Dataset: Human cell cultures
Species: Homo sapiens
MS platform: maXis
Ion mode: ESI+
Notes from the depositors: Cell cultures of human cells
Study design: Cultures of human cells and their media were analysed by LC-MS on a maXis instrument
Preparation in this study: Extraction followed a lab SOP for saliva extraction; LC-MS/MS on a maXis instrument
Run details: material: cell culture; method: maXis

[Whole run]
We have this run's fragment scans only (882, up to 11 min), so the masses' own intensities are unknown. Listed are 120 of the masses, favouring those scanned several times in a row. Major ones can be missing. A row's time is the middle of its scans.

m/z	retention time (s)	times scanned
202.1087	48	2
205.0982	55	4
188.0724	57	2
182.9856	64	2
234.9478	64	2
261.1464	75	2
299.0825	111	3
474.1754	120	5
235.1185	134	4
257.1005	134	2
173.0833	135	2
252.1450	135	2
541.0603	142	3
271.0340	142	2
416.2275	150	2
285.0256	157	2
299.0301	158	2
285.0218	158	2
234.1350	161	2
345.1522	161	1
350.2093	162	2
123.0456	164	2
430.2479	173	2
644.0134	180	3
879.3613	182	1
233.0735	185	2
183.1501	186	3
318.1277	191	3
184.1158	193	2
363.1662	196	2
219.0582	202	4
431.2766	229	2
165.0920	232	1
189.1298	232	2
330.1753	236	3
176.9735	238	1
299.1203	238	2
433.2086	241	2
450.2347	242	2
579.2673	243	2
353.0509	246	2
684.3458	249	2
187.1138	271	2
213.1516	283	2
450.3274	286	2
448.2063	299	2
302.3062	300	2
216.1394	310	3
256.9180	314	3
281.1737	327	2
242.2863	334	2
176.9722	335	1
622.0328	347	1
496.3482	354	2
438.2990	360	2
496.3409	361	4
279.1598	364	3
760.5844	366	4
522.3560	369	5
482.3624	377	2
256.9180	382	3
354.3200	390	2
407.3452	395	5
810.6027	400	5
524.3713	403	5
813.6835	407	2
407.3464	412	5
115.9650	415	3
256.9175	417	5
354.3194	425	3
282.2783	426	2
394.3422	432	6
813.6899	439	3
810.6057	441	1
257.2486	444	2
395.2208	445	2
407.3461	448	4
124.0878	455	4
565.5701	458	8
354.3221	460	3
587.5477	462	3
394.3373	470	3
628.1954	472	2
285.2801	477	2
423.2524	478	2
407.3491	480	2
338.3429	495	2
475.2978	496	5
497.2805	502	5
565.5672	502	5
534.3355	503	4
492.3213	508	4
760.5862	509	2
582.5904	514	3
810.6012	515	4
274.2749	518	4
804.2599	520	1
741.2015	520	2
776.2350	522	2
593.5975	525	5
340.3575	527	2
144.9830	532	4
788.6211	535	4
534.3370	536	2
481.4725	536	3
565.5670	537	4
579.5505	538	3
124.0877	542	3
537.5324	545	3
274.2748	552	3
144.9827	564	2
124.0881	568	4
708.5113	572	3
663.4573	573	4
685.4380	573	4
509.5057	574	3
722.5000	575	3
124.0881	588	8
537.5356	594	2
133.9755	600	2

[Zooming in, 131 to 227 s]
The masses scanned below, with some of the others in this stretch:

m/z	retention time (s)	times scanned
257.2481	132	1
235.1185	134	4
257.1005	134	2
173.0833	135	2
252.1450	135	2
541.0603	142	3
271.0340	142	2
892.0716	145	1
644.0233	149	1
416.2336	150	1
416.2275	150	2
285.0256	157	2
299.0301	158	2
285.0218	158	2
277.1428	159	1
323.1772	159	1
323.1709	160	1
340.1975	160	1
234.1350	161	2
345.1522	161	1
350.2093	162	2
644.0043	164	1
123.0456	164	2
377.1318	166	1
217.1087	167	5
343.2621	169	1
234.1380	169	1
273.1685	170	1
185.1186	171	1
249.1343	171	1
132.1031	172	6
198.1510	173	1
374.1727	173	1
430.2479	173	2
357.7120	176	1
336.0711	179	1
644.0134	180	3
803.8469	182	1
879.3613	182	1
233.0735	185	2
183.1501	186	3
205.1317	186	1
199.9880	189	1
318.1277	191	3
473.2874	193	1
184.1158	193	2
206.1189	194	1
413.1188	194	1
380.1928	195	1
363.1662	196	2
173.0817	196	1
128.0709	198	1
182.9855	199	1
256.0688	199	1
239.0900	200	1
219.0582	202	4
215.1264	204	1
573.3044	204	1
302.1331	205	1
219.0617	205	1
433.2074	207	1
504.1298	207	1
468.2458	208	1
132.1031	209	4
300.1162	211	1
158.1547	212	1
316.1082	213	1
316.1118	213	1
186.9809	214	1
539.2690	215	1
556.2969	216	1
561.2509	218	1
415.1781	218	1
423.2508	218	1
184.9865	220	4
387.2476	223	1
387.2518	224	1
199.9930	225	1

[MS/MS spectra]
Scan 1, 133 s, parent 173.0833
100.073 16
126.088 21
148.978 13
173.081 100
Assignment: Tentative composition C8H13O4+. Possibly formed in the source.

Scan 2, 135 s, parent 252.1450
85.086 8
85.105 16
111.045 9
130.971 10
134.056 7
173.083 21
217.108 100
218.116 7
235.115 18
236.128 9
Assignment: The ion is C10H22NO6+. Another ion of the same compound would help confirm this.
Annotated peaks: m/z 111.045 C6H7O2+; m/z 173.083 C8H13O4+; m/z 217.108 C10H17O5+ (loss of H2O + NH3)

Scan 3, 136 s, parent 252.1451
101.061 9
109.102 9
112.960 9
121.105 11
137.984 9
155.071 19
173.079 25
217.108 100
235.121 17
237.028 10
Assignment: The ion is C10H22NO6+. Another ion of the same compound would help confirm this.
Annotated peaks: m/z 101.061 C5H9O2+; m/z 109.102 C8H13+; m/z 155.071 C8H11O3+; m/z 217.108 C10H17O5+ (loss of H2O + NH3)

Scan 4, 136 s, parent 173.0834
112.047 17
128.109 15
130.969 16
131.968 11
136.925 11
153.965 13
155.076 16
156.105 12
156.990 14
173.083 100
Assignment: The ion is C8H13O4+. Possibly formed in the source.

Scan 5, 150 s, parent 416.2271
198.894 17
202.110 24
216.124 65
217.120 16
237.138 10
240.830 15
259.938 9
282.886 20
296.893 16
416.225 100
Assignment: C20H34NO8+; most likely C20H33NO8 as [M+H]+. No structure assigned. This scan alone may not settle the call.
Chance of each structure for C20H33NO8 [M+H]+: COC(=O)CCC(=O)OCCN1C(C)(C)CC(OC(=O)CCC(=O)O)CC1(C)C (in silico), p=0.14; other, p=0.86
Annotated peaks: m/z 202.110 C9H16NO4+; m/z 216.124 C10H18NO4+; m/z 416.225 C20H34NO8+ (precursor)

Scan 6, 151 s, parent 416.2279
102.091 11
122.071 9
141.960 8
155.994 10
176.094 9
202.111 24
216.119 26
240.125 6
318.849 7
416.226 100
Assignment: Tentative composition C20H34NO8+. This scan alone may not settle the call.

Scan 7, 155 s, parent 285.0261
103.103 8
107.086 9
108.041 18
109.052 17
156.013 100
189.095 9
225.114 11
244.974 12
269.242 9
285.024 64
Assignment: [M+H]+ of C10H9ClN4O2S; best candidate, uncertain: Sulfaclozine, Nc1ccc(S(=O)(=O)Nc2cncc(Cl)n2)cc1. Likely class: Benzene and substituted derivatives. This scan alone may not settle the call.
Chance of each structure for C10H9ClN4O2S [M+H]+: Sulfaclozine, Nc1ccc(S(=O)(=O)Nc2cncc(Cl)n2)cc1, p=0.56; Sulfachloropyridazine, Nc1ccc(S(=O)(=O)Nc2ccc(Cl)nn2)cc1, p=0.28; other, p=0.16
Annotated peaks: m/z 156.013 C6H6NO2S+; m/z 285.024 C10H10ClN4O2S+ (precursor)

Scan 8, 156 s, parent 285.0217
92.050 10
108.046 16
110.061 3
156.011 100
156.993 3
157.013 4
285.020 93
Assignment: Likely Sulfachloropyridazine, Nc1ccc(S(=O)(=O)Nc2ccc(Cl)nn2)cc1 (C10H9ClN4O2S, [M+H]+). Likely class: Benzene and substituted derivatives.
Chance of each structure for C10H9ClN4O2S [M+H]+: Sulfachloropyridazine, Nc1ccc(S(=O)(=O)Nc2ccc(Cl)nn2)cc1, p=0.89; Sulfaclozine, Nc1ccc(S(=O)(=O)Nc2cncc(Cl)n2)cc1, p=0.04; other, p=0.07
Annotated peaks: m/z 92.050 C6H6N+ from *c1ccc(N)cc1; m/z 108.046 C6H6NO+; m/z 156.011 C6H6NO2S+ from *S(=O)(=O)c1ccc(N)cc1; m/z 285.020 C10H10ClN4O2S+ (precursor)

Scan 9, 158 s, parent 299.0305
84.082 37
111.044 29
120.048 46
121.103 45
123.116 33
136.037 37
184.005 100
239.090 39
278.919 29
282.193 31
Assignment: Tentative composition C10H11N4O3S2+. This scan alone may not settle the call.

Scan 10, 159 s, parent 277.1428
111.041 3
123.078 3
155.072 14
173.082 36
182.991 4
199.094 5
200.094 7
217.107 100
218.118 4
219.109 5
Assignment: Formula candidates: C11H21N2O6+ 0.09.

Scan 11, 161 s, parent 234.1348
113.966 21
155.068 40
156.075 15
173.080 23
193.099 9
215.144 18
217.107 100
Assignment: [M+NH4]+ of C10H16O5; best candidate, uncertain: Lactone G (AA-DEG), O=C1CCCCC(=O)OCCOCCO1. This scan alone may not settle the call.
Chance of each structure for C10H16O5 [M+NH4]+: Lactone G (AA-DEG), O=C1CCCCC(=O)OCCOCCO1, p=0.60; 6-(2-ethenoxyethoxy)-6-oxohexanoic acid, C=COCCOC(=O)CCCCC(=O)O, p=0.03; other, p=0.37
Annotated peaks: m/z 173.080 C8H13O4+ (loss of C2H7NO); m/z 217.107 C10H17O5+ (loss of NH3)

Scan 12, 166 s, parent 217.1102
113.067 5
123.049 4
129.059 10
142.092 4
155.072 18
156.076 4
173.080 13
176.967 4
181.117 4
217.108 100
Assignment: Tentative composition C10H17O5+. This scan alone may not settle the call.

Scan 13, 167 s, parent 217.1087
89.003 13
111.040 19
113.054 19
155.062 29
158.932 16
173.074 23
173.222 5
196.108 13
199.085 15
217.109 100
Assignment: The ion is C10H17O5+. This scan alone may not settle the call.

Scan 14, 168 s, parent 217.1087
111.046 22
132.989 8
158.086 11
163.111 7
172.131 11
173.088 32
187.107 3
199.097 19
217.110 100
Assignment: The ion is C10H17O5+. This scan alone may not settle the call.

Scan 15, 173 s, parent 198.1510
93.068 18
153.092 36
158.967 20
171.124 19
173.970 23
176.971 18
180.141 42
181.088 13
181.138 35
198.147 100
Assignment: Tentative composition C11H20NO2+.

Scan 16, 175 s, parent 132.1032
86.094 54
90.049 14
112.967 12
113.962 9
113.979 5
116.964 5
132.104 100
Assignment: The ion is C6H14NO2+. This scan alone may not settle the call.

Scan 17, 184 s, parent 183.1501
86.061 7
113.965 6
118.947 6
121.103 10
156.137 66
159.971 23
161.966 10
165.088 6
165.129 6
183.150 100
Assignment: C10H19N2O+; most likely C10H18N2O as [M+H]+. No structure assigned. This scan alone may not settle the call.
Annotated peaks: m/z 86.061 C4H8NO+ (loss of C6H11N); m/z 121.103 C9H13+ (loss of CH6N2O); m/z 156.137 C9H18NO+ (loss of HCN); m/z 183.150 C10H19N2O+ (precursor)

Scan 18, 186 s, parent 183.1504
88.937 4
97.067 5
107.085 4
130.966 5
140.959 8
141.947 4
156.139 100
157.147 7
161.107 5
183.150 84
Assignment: C10H19N2O+; most likely C10H18N2O as [M+H]+. No structure assigned.
Annotated peaks: m/z 97.067 C6H9O+ (loss of C4H10N2); m/z 156.139 C9H18NO+ (loss of HCN); m/z 183.150 C10H19N2O+ (precursor)

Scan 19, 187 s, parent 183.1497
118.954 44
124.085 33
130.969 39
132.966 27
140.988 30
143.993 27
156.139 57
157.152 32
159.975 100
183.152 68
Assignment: The ion is C10H19N2O+. This scan alone may not settle the call. Some main peaks are unassigned, so the spectrum may be mixed.

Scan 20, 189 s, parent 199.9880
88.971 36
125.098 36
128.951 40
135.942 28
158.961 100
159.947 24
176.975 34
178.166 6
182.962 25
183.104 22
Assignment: Reads as inorganic or metal-containing ion. This scan alone may not settle the call.

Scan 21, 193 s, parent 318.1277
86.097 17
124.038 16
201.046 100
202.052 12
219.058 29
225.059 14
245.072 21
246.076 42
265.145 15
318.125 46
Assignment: No annotation.

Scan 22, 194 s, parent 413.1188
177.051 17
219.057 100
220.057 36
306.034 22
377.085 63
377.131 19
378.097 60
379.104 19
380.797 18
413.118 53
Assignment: No confident match or formula.

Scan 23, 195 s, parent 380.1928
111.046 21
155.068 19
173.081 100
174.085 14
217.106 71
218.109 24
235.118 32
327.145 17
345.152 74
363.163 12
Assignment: Likely O=C(O)CCCCC(=O)OCCOCCOC(=O)CCCCC(=O)O (C16H26O9, [M+NH4]+). Likely class: Carboxylic acids and derivatives.
Chance of each structure for C16H26O9 [M+NH4]+: O=C(O)CCCCC(=O)OCCOCCOC(=O)CCCCC(=O)O, p=0.73; other, p=0.27
Annotated peaks: m/z 111.046 C6H7O2+; m/z 173.081 C8H13O4+ from *CCOC(=O)CCCCC(=O)O; m/z 217.106 C10H17O5+ from *CCOCCOC(=O)CCCCC(=O)O; m/z 235.118 C10H19O6+ from *OCCOCCOC(=O)CCCCC(=O)O; m/z 327.145 C16H23O7+ (loss of 2 H2O + NH3); m/z 345.152 C16H25O8+ (loss of H2O + NH3); m/z 363.163 C16H27O9+ (loss of NH3)

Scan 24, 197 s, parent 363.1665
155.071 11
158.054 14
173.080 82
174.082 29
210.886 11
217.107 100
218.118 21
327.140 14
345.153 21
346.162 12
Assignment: Appears at about the same time as scan 23, and together they fit one molecule, C16H26O9, as [M+NH4]+ there and [M+H]+ here. [M+H]+ of C16H26O9; best candidate, uncertain: O=C(O)CCCCC(=O)OCCOCCOC(=O)CCCCC(=O)O. Likely class: Carboxylic acids and derivatives. This scan alone may not settle the call.
Chance of each structure for C16H26O9 [M+H]+: O=C(O)CCCCC(=O)OCCOCCOC(=O)CCCCC(=O)O, p=0.52; other, p=0.48
Annotated peaks: m/z 155.071 C8H11O3+; m/z 173.080 C8H13O4+; m/z 217.107 C10H17O5+; m/z 345.153 C16H25O8+ (loss of H2O)

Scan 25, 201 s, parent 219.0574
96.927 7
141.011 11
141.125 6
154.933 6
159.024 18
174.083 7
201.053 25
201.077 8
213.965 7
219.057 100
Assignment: Tentative composition C11H8FN2O2+. This scan alone may not settle the call.

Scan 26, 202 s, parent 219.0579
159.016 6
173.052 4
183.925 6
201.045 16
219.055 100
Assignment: C11H8FN2O2+; most likely C11H7FN2O2 as [M+H]+. No structure assigned.
Annotated peaks: m/z 173.052 C10H6FN2+ (loss of CH2O2); m/z 201.045 C11H6FN2O+ (loss of H2O); m/z 219.055 C11H8FN2O2+ (precursor)

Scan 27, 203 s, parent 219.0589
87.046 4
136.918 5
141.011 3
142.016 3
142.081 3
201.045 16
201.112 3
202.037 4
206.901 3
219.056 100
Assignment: Tentative composition C11H8FN2O2+. This scan alone may not settle the call.

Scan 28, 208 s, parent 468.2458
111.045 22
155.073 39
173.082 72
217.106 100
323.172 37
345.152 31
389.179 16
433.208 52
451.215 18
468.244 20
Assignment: The ion is C20H38NO11+. Likely class: Carboxylic acids and derivatives.
Annotated peaks: m/z 111.045 C6H7O2+; m/z 173.082 C8H13O4+; m/z 217.106 C10H17O5+; m/z 323.172 C14H27O8+; m/z 389.179 C18H29O9+; m/z 433.208 C20H33O10+ (loss of H2O + NH3); m/z 451.215 C20H35O11+ (loss of NH3); m/z 468.244 C20H38NO11+ (precursor)

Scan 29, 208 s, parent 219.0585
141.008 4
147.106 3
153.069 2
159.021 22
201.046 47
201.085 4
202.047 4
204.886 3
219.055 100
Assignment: Mass differences fit H2O to 201.046. Formula candidates: C10H13ClFO2+ 0.22.

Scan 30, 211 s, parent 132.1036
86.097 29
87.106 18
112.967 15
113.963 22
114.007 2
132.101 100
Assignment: C6H14NO2+; most likely C6H13NO2 as [M+H]+. No structure assigned.
Chance of each structure for C6H13NO2 [M+H]+: Leucine, CC(C)CC(N)C(=O)O, p=0.30; Isoleucine, CCC(C)C(N)C(=O)O, p=0.05; other, p=0.65
Annotated peaks: m/z 86.097 C5H12N+ (loss of CH2O2); m/z 132.101 C6H14NO2+ (precursor)

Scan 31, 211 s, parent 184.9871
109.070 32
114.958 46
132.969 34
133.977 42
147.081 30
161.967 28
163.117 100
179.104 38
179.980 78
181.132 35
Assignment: Reads as inorganic or metal-containing ion. This scan alone may not settle the call.

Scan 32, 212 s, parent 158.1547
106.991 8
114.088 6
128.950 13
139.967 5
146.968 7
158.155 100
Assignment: Tentative composition C9H20NO+.

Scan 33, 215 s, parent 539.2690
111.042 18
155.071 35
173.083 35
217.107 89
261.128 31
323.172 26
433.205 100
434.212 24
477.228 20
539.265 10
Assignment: C24H43O13+; most likely C24H42O13 as [M+H]+. No structure assigned. Likely class: Carboxylic acids and derivatives.
Chance of each structure for C24H42O13 [M+H]+: O=C(CCCCC(=O)OCCOCCOC(=O)CCCCC(=O)OCCOCCO)OCCOCCO (in silico), p=0.13; other, p=0.87
Annotated peaks: m/z 155.071 C8H11O3+; m/z 173.083 C8H13O4+; m/z 217.107 C10H17O5+; m/z 261.128 C19H17O+; m/z 323.172 C14H27O8+; m/z 433.205 C20H33O10+

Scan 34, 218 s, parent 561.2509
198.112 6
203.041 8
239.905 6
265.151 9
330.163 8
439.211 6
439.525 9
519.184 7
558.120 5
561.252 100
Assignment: Comes out with scan 33, and together they fit one molecule, C24H42O13, as [M+H]+ there and [M+Na]+ here. So this ion is probably C24H42NaO13+.

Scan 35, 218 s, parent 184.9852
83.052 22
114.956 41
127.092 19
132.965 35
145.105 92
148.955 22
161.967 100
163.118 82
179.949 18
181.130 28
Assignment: Reads as inorganic or metal-containing ion. This scan alone may not settle the call.

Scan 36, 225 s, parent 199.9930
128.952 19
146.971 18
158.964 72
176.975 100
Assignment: Reads as inorganic or metal-containing ion. This scan alone may not settle the call.

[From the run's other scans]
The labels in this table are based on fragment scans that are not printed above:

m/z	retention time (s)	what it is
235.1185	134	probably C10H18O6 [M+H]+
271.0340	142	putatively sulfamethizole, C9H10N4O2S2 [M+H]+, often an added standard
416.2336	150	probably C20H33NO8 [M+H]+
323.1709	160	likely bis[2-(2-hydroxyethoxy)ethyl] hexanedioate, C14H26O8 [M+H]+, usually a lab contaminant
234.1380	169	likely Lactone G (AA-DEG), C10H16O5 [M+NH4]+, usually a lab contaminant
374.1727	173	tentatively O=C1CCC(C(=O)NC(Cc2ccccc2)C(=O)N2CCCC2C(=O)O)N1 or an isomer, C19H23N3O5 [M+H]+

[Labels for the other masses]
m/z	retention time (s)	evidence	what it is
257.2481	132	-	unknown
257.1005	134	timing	probably [M+Na]+ of the molecule that gives 235.1185 (C10H18O6)
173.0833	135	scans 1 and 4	tentatively C8H13O4+
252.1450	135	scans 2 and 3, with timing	probably [M+NH4]+ of the molecule that gives 235.1185 (C10H18O6)
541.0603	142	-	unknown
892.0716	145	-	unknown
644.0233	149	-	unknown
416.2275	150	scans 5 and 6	probably C20H33NO8 [M+H]+
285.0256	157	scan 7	tentatively Sulfaclozine, C10H9ClN4O2S [M+H]+, often an added standard
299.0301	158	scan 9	tentatively C10H11N4O3S2+
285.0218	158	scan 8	likely Sulfachloropyridazine, C10H9ClN4O2S [M+H]+, often an added standard
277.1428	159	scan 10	unknown
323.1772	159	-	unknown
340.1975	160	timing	probably [M+NH4]+ of the molecule that gives 323.1709 (likely bis[2-(2-hydroxyethoxy)ethyl] hexanedioate), usually a lab contaminant
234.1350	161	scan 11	tentatively Lactone G (AA-DEG), C10H16O5 [M+NH4]+, usually a lab contaminant
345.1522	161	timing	probably [M+Na]+ of the molecule that gives 323.1709 (likely bis[2-(2-hydroxyethoxy)ethyl] hexanedioate), usually a lab contaminant
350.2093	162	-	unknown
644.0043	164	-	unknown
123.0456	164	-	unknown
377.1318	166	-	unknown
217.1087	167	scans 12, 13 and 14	tentatively C10H17O5+
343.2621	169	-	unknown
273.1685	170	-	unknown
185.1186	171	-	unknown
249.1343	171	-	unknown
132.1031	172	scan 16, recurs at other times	probably C6H14NO2+ (perhaps background, or a peak's tail)
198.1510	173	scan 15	tentatively C11H20NO2+
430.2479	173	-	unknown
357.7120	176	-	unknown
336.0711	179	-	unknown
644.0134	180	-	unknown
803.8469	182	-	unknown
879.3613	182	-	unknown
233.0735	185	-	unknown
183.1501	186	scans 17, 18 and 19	probably C10H18N2O [M+H]+
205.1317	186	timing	probably [M+Na]+ of the molecule that gives 183.1501 (C10H18N2O)
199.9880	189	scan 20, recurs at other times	probably an inorganic or metal-containing ion (perhaps background, or a peak's tail)
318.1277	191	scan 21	unknown
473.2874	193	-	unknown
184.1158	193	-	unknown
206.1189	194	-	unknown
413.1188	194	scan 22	unknown
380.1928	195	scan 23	likely O=C(O)CCCCC(=O)OCCOCCOC(=O)CCCCC(=O)O, C16H26O9 [M+NH4]+, usually a lab contaminant
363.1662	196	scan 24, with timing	probably [M+H]+ of the molecule that gives 380.1928 (likely O=C(O)CCCCC(=O)OCCOCCOC(=O)CCCCC(=O)O), usually a lab contaminant
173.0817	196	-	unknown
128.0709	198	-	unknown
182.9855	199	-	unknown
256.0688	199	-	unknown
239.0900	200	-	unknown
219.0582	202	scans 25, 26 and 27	probably C11H7FN2O2 [M+H]+
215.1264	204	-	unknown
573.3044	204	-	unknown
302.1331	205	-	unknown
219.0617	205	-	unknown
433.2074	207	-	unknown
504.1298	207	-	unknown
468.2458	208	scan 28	C20H38NO11+
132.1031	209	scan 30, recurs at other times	probably C6H13NO2 [M+H]+ (perhaps background, or a peak's tail)
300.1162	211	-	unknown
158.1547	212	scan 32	tentatively C9H20NO+
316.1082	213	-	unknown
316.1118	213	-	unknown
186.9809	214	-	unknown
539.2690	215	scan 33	probably C24H42O13 [M+H]+
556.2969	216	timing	probably [M+NH4]+ of the molecule that gives 539.2690 (C24H42O13)
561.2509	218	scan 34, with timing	probably [M+Na]+ of the molecule that gives 539.2690 (C24H42O13)
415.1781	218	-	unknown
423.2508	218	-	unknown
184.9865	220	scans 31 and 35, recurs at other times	probably an inorganic or metal-containing ion (perhaps background, or a peak's tail)
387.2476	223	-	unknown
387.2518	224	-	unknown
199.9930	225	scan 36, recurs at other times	probably an inorganic or metal-containing ion (perhaps background, or a peak's tail)

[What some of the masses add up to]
- At 134 s, 3 masses probably come from one molecule, C10H18O6: 235.1185 [M+H]+, 257.1005 [M+Na]+ and 252.1450 [M+NH4]+.
- At 160 s, 3 masses probably come from one molecule, likely bis[2-(2-hydroxyethoxy)ethyl] hexanedioate (C14H26O8), usually a lab contaminant: 323.1709 [M+H]+, 345.1522 [M+Na]+ and 340.1975 [M+NH4]+.
- At 186 s, 2 masses probably come from one molecule, C10H18N2O: 183.1501 [M+H]+ and 205.1317 [M+Na]+.
- At 195 s, 2 masses probably come from one molecule, likely O=C(O)CCCCC(=O)OCCOCCOC(=O)CCCCC(=O)O (C16H26O9), usually a lab contaminant: 380.1928 [M+NH4]+ and 363.1662 [M+H]+.
- At 215 s, 3 masses probably come from one molecule, C24H42O13: 539.2690 [M+H]+, 561.2509 [M+Na]+ and 556.2969 [M+NH4]+.